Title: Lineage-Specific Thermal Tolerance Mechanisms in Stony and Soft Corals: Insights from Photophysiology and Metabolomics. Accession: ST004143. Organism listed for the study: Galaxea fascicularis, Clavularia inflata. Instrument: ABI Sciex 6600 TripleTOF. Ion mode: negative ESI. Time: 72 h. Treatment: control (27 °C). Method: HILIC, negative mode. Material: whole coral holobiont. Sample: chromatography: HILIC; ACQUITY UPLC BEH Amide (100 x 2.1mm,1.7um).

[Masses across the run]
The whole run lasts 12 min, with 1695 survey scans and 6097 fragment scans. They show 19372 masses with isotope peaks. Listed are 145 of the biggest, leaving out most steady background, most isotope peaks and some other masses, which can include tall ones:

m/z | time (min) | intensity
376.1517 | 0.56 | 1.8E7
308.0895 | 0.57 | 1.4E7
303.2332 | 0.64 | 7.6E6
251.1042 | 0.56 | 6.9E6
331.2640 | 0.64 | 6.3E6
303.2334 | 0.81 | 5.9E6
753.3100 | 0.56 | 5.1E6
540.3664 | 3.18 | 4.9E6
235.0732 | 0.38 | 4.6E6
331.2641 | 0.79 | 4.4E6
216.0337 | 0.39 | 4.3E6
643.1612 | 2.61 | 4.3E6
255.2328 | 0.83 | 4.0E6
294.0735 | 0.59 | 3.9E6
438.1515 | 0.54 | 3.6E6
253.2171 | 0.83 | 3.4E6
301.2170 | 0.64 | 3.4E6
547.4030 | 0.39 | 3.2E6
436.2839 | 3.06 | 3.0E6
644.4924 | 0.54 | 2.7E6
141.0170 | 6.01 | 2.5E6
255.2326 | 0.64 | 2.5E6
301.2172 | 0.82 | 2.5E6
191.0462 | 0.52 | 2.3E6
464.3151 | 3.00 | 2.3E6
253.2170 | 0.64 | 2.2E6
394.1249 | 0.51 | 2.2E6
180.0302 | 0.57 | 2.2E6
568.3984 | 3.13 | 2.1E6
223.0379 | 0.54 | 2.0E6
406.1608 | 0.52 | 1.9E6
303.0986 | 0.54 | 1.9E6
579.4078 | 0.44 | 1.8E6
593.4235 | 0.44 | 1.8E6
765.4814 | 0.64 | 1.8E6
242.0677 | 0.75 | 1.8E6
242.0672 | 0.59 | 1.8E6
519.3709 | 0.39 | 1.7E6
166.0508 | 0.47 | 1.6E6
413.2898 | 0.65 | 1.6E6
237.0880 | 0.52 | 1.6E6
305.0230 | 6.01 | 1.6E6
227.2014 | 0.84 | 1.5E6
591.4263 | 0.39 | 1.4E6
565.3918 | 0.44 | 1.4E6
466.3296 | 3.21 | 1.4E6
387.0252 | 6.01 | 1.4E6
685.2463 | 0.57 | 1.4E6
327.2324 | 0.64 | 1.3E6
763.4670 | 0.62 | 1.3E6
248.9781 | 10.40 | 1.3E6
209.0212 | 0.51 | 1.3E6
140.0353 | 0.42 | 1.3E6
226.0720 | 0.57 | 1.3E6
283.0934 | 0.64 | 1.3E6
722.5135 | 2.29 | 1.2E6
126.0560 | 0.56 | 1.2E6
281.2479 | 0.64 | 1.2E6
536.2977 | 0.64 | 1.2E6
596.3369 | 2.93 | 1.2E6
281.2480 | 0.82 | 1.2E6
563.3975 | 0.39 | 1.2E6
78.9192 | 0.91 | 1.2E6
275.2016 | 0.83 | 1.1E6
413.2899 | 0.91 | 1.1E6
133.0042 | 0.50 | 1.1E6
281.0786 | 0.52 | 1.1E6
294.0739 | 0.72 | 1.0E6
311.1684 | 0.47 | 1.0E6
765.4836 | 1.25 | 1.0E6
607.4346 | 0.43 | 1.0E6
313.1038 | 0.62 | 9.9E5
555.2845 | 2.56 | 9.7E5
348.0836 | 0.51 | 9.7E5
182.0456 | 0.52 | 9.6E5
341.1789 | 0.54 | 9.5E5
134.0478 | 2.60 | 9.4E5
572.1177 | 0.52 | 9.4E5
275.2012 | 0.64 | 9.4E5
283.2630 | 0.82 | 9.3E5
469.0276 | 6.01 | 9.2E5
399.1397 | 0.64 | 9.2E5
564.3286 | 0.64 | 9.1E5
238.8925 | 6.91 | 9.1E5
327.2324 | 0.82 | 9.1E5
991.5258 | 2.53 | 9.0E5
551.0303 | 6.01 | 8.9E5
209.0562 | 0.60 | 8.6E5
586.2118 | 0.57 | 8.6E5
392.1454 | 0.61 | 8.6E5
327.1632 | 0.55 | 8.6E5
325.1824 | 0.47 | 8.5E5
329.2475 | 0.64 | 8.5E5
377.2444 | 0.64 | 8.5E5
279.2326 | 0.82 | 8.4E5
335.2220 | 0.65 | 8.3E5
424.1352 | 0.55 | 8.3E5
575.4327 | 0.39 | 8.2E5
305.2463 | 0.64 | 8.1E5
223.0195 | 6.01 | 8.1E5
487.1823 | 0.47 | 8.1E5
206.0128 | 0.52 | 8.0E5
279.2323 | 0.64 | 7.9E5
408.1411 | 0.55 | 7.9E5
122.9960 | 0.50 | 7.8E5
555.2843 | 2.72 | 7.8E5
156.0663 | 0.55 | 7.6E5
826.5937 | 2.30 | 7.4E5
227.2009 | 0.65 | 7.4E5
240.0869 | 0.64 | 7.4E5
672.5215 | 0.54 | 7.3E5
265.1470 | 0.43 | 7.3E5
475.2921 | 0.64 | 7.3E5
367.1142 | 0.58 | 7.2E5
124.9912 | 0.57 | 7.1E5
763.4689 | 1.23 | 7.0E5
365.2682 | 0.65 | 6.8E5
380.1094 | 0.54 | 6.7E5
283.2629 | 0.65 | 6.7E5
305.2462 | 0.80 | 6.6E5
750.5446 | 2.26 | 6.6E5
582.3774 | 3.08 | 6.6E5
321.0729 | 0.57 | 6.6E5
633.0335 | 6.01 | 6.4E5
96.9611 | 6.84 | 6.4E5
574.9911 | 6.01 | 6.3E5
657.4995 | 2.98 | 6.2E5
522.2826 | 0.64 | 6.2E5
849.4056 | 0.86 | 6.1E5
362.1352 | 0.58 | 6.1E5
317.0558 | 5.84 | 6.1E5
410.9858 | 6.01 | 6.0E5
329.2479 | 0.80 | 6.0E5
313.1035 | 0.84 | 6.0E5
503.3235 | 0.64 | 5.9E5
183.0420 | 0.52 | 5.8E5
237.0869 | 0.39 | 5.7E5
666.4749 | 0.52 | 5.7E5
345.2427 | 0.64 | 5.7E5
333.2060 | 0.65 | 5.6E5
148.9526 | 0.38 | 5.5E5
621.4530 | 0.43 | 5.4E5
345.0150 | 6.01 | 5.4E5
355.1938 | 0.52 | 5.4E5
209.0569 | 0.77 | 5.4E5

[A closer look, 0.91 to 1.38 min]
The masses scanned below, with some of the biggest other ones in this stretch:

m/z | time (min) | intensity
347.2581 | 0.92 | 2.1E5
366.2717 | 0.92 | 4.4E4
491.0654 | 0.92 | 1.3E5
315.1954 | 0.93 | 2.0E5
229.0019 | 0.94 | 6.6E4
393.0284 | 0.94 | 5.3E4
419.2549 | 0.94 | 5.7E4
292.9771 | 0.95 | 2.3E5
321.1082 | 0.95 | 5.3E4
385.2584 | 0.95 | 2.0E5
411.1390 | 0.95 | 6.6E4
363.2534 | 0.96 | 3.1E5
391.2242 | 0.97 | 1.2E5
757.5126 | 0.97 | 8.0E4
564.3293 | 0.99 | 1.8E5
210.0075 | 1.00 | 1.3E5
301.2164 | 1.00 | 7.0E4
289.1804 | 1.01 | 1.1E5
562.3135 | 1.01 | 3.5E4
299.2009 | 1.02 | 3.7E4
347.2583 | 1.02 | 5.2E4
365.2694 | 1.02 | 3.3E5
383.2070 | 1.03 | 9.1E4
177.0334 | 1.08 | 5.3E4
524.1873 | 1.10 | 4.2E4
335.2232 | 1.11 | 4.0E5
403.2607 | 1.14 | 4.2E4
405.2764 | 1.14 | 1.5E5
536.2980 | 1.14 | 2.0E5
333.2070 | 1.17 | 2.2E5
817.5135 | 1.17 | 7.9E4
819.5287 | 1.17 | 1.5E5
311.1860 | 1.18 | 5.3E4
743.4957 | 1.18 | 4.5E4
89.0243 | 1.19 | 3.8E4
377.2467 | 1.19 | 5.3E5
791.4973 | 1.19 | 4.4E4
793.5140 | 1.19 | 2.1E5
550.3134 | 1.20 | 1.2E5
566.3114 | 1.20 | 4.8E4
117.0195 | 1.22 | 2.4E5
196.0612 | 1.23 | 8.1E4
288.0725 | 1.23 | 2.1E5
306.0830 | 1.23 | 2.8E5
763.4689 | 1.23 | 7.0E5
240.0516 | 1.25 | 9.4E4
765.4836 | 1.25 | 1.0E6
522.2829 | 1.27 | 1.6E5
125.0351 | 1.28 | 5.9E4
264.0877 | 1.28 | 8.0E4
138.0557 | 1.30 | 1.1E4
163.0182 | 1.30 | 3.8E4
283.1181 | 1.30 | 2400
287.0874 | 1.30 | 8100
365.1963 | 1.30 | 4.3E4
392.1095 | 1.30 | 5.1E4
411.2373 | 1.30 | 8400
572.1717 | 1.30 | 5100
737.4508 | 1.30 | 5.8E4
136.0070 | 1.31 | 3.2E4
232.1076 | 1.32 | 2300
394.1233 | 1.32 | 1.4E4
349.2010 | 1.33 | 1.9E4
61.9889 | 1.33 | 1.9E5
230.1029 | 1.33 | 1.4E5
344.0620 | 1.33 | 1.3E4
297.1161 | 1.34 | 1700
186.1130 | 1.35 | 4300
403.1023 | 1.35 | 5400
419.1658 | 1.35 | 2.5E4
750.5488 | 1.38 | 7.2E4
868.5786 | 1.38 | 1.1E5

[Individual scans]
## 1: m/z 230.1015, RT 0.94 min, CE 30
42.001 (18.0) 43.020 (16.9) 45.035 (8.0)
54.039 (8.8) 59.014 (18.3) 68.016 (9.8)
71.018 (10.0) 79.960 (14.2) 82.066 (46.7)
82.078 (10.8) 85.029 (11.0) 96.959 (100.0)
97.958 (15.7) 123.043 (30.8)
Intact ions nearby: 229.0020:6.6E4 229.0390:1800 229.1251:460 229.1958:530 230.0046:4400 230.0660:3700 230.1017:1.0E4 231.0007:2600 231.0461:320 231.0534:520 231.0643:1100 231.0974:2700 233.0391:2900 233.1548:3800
Composition C10H16NO5-; not identified further. A better scan would help confirm this. Some main peaks are unassigned, so the spectrum may be mixed.

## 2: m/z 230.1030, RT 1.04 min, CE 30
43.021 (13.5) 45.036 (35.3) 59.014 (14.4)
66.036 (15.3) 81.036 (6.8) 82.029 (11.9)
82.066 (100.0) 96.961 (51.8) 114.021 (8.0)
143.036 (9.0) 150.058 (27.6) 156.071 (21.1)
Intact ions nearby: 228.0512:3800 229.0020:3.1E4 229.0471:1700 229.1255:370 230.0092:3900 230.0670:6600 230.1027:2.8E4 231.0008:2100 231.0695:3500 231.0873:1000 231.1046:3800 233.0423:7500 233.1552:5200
C10H16NO5-; most likely C10H17NO5 as [M-H]-. No structure assigned. Estimated probability 0.90. Class: Carboxylic acids and derivatives.
Possible structures for C10H17NO5 [M-H]- (probability):
0.19 CCOC(=O)C(=O)NC(CC(C)C)C(=O)O (in silico)
0.81 something else
Annotated peaks:
143.036 C6H7O4- loss of C4H9NO
114.021 C4H4NO3- loss of C6H12O2
82.066 C5H8N- loss of C5H8O5
82.029 C4H4NO- loss of C6H12O4
81.036 C5H5O- loss of C5H11NO4
66.036 C4H4N- loss of C6H12O5
59.014 C2H3O2- loss of C8H13NO3
45.036 C2H5O- loss of C8H11NO4

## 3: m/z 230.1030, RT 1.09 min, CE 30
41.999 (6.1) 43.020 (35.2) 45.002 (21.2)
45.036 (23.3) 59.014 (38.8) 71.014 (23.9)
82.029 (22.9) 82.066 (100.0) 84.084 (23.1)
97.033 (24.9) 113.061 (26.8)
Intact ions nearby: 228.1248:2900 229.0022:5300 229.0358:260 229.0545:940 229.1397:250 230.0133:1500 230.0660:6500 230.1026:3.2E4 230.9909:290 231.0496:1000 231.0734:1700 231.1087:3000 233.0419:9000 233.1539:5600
C10H16NO5-; most likely C10H17NO5 as [M-H]-. No structure assigned. Estimated probability 0.95. Class: Carboxylic acids and derivatives.
Possible structures for C10H17NO5 [M-H]- (probability):
0.19 CCOC(=O)C(=O)NC(CC(C)C)C(=O)O (in silico)
0.81 something else
Annotated peaks:
113.061 C6H9O2- loss of C4H7NO3
82.066 C5H8N- loss of C5H8O5
82.029 C4H4NO- loss of C6H12O4
71.014 C3H3O2- loss of C7H13NO3
59.014 C2H3O2- loss of C8H13NO3
45.036 C2H5O- loss of C8H11NO4
43.020 C2H3O- loss of C8H13NO4
41.999 CNO- loss of C9H16O4

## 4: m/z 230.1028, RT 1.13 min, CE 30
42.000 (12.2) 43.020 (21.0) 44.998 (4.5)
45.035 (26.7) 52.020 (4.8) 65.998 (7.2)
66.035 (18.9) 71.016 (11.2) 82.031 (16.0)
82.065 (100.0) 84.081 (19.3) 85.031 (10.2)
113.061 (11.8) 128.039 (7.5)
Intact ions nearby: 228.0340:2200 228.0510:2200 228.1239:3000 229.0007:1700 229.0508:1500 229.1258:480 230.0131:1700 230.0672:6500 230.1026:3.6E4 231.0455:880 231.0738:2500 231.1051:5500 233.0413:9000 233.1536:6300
Composition C10H16NO5-; not identified further. Estimated probability 0.97. Class: Carboxylic acids and derivatives.
Annotated peaks:
113.061 C6H9O2- loss of C4H7NO3
85.031 C4H5O2- loss of C6H11NO3
84.081 C5H10N- loss of C5H6O5
82.065 C5H8N- loss of C5H8O5
82.031 C4H4NO- loss of C6H12O4
66.035 C4H4N- loss of C6H12O5
65.998 C3NO- loss of C7H16O4
52.020 C3H2N- loss of C7H14O5
45.035 C2H5O- loss of C8H11NO4
44.998 CHO2- loss of C9H15NO3
43.020 C2H3O- loss of C8H13NO4
42.000 CNO- loss of C9H16O4

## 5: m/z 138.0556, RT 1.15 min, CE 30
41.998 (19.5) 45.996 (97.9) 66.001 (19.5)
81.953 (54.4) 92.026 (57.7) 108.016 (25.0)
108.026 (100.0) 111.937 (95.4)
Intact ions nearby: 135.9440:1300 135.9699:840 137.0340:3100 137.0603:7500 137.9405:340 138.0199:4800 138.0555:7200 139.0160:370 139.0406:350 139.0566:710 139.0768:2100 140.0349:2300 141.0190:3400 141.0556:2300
C7H8NO2-; most likely C7H9NO2 as [M-H]-. No structure assigned. Some main peaks are unassigned, so the spectrum may be mixed.

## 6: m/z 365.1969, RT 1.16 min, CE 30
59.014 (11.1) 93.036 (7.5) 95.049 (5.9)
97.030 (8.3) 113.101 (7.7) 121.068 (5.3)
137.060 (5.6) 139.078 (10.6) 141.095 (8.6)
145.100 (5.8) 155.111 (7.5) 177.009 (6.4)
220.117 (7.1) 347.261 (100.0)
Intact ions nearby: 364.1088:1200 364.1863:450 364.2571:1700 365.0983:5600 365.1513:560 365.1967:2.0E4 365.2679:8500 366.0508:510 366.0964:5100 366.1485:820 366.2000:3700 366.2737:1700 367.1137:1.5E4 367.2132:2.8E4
Tentative composition C20H29O6-. Some main peaks are unassigned, so the spectrum may be mixed.

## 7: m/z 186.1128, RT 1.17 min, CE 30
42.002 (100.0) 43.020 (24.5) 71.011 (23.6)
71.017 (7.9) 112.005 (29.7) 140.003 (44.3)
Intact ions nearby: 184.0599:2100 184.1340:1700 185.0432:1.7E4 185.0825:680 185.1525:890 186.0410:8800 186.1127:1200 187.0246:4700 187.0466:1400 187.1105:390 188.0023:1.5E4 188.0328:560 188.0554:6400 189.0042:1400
Composition C9H16NO3-; not identified further. A better scan would help confirm this. Some main peaks are unassigned, so the spectrum may be mixed. The spectrum may be mixed.

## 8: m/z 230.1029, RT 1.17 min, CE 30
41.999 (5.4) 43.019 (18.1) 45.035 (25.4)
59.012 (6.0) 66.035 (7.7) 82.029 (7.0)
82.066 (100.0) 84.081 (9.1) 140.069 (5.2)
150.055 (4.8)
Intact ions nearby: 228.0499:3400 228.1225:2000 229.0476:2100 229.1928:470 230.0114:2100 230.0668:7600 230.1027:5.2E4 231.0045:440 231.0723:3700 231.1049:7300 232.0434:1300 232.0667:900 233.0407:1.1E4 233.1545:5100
C10H16NO5-; most likely C10H17NO5 as [M-H]-. No structure assigned. Estimated probability 0.96. Class: Carboxylic acids and derivatives.
Possible structures for C10H17NO5 [M-H]- (probability):
0.19 CCOC(=O)C(=O)NC(CC(C)C)C(=O)O (in silico)
0.81 something else
Annotated peaks:
150.055 C8H8NO2-
84.081 C5H10N- loss of C5H6O5
82.066 C5H8N- loss of C5H8O5
82.029 C4H4NO- loss of C6H12O4
66.035 C4H4N- loss of C6H12O5
59.012 C2H3O2- loss of C8H13NO3
45.035 C2H5O- loss of C8H11NO4
43.019 C2H3O- loss of C8H13NO4
41.999 CNO- loss of C9H16O4

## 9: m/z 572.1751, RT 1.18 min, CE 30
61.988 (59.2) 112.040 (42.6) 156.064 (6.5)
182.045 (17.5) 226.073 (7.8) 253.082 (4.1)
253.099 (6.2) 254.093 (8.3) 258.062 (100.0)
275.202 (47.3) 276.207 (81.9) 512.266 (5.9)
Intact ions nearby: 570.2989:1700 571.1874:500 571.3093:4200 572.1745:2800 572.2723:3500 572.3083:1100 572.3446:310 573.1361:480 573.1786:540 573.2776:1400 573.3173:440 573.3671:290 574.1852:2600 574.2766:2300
Formula candidates: C28H30NO12- 0.55. Under C28H30NO12-: assigned product ions: 258.062 C10H12NO7-, 253.099 C20H13-, 226.073 C10H12NO5-, 182.045 C8H8NO4-, 112.040 C5H6NO2-. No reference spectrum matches. The spectrum may be mixed.

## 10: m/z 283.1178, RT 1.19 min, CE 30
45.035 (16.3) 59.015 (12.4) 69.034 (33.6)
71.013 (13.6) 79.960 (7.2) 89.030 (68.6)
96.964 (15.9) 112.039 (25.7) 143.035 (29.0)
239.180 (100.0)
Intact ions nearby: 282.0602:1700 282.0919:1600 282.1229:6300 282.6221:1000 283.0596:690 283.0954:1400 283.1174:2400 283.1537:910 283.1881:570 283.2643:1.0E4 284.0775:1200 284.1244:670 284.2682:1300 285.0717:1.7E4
Tentative composition C14H19O6-. A better scan would help confirm this. The spectrum may be mixed.

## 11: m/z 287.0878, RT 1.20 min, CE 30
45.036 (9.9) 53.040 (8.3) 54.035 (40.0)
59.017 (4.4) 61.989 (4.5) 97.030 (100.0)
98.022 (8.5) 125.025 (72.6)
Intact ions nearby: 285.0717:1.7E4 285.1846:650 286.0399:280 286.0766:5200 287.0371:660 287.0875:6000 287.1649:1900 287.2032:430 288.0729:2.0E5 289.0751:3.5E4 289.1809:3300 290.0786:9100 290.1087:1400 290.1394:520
By mass alone: 54.035 C3H4N-, 45.036 C2H5O-. No formula scored well. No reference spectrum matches.

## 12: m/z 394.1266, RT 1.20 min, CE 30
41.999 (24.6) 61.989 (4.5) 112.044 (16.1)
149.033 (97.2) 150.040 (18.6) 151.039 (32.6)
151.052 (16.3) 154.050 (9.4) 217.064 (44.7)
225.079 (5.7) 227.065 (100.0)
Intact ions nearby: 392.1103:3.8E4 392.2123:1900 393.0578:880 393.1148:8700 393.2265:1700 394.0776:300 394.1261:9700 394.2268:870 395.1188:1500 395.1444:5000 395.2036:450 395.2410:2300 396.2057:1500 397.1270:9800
Formula candidates: C15H25NO9P- 0.22. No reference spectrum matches.

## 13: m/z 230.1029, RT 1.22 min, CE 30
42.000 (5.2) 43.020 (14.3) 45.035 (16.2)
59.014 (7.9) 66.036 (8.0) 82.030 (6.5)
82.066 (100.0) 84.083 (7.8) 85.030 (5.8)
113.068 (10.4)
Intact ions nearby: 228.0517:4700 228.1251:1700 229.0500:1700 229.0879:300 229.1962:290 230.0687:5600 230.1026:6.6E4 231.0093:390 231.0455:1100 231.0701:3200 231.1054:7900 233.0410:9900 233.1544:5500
Composition C10H16NO5-; not identified further. Estimated probability 0.97. Class: Carboxylic acids and derivatives.
Annotated peaks:
85.030 C4H5O2- loss of C6H11NO3
84.083 C5H10N- loss of C5H6O5
82.066 C5H8N- loss of C5H8O5
82.030 C4H4NO- loss of C6H12O4
66.036 C4H4N- loss of C6H12O5
59.014 C2H3O2- loss of C8H13NO3
45.035 C2H5O- loss of C8H11NO4
43.020 C2H3O- loss of C8H13NO4
42.000 CNO- loss of C9H16O4

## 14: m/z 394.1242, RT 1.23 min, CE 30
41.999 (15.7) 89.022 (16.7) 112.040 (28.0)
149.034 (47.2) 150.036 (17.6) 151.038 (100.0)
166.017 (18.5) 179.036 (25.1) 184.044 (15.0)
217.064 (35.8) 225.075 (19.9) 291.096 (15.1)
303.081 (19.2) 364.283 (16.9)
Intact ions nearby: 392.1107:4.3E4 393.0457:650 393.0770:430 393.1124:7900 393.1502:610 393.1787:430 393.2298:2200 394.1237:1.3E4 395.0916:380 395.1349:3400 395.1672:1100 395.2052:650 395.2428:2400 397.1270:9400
Formula candidates: C18H24N3O3S2- 0.11. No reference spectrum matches.

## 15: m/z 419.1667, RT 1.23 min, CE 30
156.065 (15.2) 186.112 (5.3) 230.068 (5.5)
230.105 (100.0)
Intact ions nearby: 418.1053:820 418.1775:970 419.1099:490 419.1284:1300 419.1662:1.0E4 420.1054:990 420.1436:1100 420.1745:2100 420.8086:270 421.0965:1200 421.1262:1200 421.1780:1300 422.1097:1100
Tentative composition C20H28NaO8-. Another ion of the same compound would help confirm this. Some main peaks are unassigned, so the spectrum may be mixed.

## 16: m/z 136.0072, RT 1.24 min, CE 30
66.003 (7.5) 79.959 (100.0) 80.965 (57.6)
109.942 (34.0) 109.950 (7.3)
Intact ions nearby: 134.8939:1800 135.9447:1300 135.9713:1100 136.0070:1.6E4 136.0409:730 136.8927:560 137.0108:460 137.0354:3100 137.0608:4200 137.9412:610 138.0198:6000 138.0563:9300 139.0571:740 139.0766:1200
C3H6NO3S-; most likely C3H7NO3S as [M-H]-. No structure assigned. Estimated probability 0.98.
Possible structures for C3H7NO3S [M-H]- (probability):
0.21 3-iminopropane-1-sulfonic acid, N=CCCS(=O)(=O)O
0.14 1-aminocyclopropane-1-sulfonic acid, NC1(S(=O)(=O)O)CC1
0.05 1-aminoprop-2-ene-1-sulfonic acid, C=CC(N)S(=O)(=O)O
0.60 something else
Annotated peaks:
80.965 HO3S- loss of C3H5N

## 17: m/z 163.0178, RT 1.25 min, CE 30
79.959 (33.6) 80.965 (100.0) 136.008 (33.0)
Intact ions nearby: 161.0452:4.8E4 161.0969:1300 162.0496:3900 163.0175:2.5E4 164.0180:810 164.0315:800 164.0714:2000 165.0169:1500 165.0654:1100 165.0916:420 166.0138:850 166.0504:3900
C4H7N2O3S-; most likely C4H8N2O3S as [M-H]-. No structure assigned. Estimated probability 1.00.
Possible structures for C4H8N2O3S [M-H]- (probability):
0.24 2-(cyanomethylamino)ethanesulfonic acid, N#CCNCCS(=O)(=O)O
0.04 N#CC(N)CCS(=O)(=O)O (in silico)
0.72 something else
Annotated peaks:
136.008 C3H6NO3S- loss of HCN
80.965 HO3S- loss of C4H6N2

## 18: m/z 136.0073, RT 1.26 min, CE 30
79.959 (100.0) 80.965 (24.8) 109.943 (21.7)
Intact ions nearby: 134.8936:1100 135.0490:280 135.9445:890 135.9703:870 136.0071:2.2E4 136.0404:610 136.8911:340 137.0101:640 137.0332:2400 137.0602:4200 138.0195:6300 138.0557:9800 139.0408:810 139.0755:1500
Appears at about the same time as scan 17, whose fragments include this mass, so it may be a piece formed before the scan. Going by this scan only: C3H6NO3S-; most likely C3H7NO3S as [M-H]-. No structure assigned. Estimated probability 0.98.
Possible structures for C3H7NO3S [M-H]- (probability):
0.21 3-iminopropane-1-sulfonic acid, N=CCCS(=O)(=O)O
0.14 1-aminocyclopropane-1-sulfonic acid, NC1(S(=O)(=O)O)CC1
0.05 1-aminoprop-2-ene-1-sulfonic acid, C=CC(N)S(=O)(=O)O
0.60 something else

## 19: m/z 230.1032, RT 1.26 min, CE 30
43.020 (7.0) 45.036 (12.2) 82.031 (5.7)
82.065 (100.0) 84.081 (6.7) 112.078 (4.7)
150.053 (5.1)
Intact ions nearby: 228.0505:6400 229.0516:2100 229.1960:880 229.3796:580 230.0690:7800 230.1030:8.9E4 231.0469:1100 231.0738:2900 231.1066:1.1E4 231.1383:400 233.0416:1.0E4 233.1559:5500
C10H16NO5-; most likely C10H17NO5 as [M-H]-. No structure assigned. Estimated probability 0.95. Class: Carboxylic acids and derivatives.
Possible structures for C10H17NO5 [M-H]- (probability):
0.19 CCOC(=O)C(=O)NC(CC(C)C)C(=O)O (in silico)
0.81 something else
Annotated peaks:
112.078 C6H10NO- loss of C4H6O4
84.081 C5H10N- loss of C5H6O5
82.065 C5H8N- loss of C5H8O5
82.031 C4H4NO- loss of C6H12O4
45.036 C2H5O- loss of C8H11NO4
43.020 C2H3O- loss of C8H13NO4

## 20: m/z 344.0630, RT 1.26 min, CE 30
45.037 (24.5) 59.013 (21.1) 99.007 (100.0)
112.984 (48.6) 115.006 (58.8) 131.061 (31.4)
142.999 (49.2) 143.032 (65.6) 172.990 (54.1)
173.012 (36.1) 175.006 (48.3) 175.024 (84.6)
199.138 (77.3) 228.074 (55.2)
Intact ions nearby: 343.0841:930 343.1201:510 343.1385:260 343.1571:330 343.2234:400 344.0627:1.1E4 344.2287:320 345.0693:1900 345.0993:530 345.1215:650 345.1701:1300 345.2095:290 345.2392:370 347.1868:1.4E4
By mass alone: 142.999 C5H3O5-, 59.013 C2H3O2-. No formula scored well. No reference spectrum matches.

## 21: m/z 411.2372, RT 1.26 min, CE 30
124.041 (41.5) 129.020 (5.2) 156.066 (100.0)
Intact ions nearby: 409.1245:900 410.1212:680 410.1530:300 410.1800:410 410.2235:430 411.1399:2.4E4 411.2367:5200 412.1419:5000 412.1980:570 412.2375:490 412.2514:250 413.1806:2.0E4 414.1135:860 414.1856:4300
Tentative composition C22H35O7-. A better scan would help confirm this. Some main peaks are unassigned, so the spectrum may be mixed. The spectrum may be mixed.

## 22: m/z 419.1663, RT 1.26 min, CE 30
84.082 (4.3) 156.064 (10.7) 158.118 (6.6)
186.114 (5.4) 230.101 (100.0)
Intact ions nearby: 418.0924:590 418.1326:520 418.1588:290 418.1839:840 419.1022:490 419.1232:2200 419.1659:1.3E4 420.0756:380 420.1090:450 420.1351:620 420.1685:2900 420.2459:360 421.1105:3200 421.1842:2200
Tentative composition C20H28NaO8-. Another ion of the same compound would help confirm this. Some main peaks are unassigned, so the spectrum may be mixed.

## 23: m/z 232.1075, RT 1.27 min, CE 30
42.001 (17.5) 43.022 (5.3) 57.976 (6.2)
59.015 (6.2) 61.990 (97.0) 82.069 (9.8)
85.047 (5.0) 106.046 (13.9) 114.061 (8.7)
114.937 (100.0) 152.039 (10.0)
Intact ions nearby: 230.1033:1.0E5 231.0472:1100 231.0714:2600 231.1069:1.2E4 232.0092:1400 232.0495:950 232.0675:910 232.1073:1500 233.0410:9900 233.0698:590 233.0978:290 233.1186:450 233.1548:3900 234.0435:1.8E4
Tentative composition C10H16NO5-. What was isolated is the M+2 isotope of that ion. The spectrum may be mixed.

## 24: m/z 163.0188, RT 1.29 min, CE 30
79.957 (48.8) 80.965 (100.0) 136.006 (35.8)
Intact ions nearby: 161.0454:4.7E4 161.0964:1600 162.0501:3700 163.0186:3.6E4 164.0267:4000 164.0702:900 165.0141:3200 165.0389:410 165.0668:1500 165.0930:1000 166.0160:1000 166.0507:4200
C4H7N2O3S-; most likely C4H8N2O3S as [M-H]-. No structure assigned. Estimated probability 1.00.
Possible structures for C4H8N2O3S [M-H]- (probability):
0.24 2-(cyanomethylamino)ethanesulfonic acid, N#CCNCCS(=O)(=O)O
0.04 N#CC(N)CCS(=O)(=O)O (in silico)
0.72 something else
Annotated peaks:
136.006 C3H6NO3S- loss of HCN
80.965 HO3S- loss of C4H6N2

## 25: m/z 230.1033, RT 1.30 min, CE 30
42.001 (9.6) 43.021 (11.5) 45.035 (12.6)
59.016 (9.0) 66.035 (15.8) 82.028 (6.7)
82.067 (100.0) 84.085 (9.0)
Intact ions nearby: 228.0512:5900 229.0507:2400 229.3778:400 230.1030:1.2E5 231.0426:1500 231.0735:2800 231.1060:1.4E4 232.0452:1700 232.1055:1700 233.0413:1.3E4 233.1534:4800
C10H16NO5-; most likely C10H17NO5 as [M-H]-. No structure assigned. Estimated probability 0.96. Class: Carboxylic acids and derivatives.
Possible structures for C10H17NO5 [M-H]- (probability):
0.19 CCOC(=O)C(=O)NC(CC(C)C)C(=O)O (in silico)
0.81 something else
Annotated peaks:
82.067 C5H8N- loss of C5H8O5
66.035 C4H4N- loss of C6H12O5
45.035 C2H5O- loss of C8H11NO4
43.021 C2H3O- loss of C8H13NO4

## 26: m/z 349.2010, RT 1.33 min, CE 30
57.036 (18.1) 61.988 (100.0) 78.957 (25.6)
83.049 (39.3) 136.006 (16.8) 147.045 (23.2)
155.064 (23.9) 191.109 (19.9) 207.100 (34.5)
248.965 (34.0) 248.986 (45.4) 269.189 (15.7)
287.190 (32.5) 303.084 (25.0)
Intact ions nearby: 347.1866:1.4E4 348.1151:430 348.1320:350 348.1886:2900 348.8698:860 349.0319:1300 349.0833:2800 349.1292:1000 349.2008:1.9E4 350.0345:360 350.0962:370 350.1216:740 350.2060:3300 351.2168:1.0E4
Tentative composition C20H29O5-. A better scan would help confirm this. Some main peaks are unassigned, so the spectrum may be mixed.

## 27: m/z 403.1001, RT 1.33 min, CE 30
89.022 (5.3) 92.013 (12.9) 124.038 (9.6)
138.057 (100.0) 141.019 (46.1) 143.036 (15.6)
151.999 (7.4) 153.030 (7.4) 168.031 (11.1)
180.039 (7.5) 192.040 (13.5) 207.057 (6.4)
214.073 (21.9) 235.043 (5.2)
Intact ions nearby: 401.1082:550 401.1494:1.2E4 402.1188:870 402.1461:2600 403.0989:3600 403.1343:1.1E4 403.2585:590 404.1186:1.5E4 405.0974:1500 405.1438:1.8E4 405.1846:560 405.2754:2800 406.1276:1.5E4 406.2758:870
By mass alone: 89.022 C3H5O3-. Formula candidates: C15H19N2O11- 0.16. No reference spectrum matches. The spectrum may be mixed.

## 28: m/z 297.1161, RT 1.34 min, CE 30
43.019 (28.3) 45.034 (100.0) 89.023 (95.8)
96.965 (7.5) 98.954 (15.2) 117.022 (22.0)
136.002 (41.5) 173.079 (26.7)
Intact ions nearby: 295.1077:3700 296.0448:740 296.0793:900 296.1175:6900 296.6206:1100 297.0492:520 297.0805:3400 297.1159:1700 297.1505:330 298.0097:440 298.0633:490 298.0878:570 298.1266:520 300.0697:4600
By mass alone: 89.023 C3H5O3-, 45.034 C2H5O-, 43.019 C2H3O-. Commonly read as 89.023 (lactate), though other structures fit. No formula scored well. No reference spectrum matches. The spectrum may be mixed.

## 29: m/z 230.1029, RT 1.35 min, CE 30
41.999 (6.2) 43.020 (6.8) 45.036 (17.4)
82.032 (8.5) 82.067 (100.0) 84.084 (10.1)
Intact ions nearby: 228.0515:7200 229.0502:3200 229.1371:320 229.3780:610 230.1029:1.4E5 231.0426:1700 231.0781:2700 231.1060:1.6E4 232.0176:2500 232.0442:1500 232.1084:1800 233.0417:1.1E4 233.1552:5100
C10H16NO5-; most likely C10H17NO5 as [M-H]-. No structure assigned. Estimated probability 0.95. Class: Carboxylic acids and derivatives.
Possible structures for C10H17NO5 [M-H]- (probability):
0.19 CCOC(=O)C(=O)NC(CC(C)C)C(=O)O (in silico)
0.81 something else
Annotated peaks:
84.084 C5H10N- loss of C5H6O5
82.067 C5H8N- loss of C5H8O5
45.036 C2H5O- loss of C8H11NO4
43.020 C2H3O- loss of C8H13NO4
41.999 CNO- loss of C9H16O4

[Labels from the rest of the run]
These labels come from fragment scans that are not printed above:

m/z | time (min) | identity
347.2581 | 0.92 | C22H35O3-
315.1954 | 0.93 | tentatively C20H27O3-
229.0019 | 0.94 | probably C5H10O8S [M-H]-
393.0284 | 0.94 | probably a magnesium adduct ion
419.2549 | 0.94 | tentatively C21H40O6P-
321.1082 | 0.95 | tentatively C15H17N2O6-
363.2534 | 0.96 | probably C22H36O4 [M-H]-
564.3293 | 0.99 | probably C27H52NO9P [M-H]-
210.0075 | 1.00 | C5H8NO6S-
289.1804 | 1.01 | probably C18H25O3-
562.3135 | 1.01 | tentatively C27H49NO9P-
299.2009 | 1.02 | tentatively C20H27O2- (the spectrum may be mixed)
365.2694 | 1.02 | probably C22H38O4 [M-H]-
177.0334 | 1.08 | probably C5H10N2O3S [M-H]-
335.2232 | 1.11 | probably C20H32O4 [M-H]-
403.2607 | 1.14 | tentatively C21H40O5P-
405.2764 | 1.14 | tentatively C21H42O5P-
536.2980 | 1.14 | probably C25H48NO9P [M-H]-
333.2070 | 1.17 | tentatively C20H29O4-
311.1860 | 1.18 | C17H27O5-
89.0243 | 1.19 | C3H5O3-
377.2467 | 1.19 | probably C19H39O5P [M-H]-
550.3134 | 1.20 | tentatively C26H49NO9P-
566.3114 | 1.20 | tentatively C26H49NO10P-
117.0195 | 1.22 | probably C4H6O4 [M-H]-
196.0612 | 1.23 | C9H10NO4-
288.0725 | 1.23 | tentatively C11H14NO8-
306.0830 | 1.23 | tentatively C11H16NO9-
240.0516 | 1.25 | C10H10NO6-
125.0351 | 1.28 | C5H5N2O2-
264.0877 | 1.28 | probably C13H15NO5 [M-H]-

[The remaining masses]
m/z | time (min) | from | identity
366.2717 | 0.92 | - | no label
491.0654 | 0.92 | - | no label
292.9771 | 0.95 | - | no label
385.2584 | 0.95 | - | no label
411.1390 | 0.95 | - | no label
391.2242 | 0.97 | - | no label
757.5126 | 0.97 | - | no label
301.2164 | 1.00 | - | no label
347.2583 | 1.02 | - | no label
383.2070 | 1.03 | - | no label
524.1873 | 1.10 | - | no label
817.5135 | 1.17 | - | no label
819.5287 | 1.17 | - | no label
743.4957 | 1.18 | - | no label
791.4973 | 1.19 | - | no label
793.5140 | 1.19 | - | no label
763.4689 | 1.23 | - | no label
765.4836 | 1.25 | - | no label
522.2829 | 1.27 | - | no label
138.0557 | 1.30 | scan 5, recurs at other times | probably C7H9NO2 [M-H]- (the spectrum may be mixed) (perhaps background, or a peak's tail)
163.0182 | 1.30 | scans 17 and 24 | probably C4H8N2O3S [M-H]-
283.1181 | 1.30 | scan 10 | tentatively C14H19O6- (the spectrum may be mixed)
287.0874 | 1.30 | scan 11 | no label
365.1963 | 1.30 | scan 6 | tentatively C20H29O6- (the spectrum may be mixed)
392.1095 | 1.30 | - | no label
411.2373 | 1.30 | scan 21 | tentatively C22H35O7- (the spectrum may be mixed)
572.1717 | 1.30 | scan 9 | no label
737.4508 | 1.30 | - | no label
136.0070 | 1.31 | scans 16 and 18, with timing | C3H6NO3S-, probably an in-source fragment of the molecule that gives 163.0182 (C4H8N2O3S)
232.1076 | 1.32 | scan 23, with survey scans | probably an isotope peak of 230.1029
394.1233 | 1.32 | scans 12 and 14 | no label
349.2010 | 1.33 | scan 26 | tentatively C20H29O5- (the spectrum may be mixed)
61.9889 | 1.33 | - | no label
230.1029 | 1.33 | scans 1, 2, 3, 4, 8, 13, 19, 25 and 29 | probably C10H17NO5 [M-H]-
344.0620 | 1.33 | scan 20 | no label
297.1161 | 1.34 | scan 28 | no label
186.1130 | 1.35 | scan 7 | probably C9H16NO3- (the spectrum may be mixed)
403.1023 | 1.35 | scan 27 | no label
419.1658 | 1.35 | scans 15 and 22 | tentatively C20H28NaO8- (the spectrum may be mixed)
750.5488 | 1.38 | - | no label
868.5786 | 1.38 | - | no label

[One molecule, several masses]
- At 1.30 min, 2 masses probably come from one molecule, C4H8N2O3S: 163.0182 [M-H]- and 136.0070 fragment.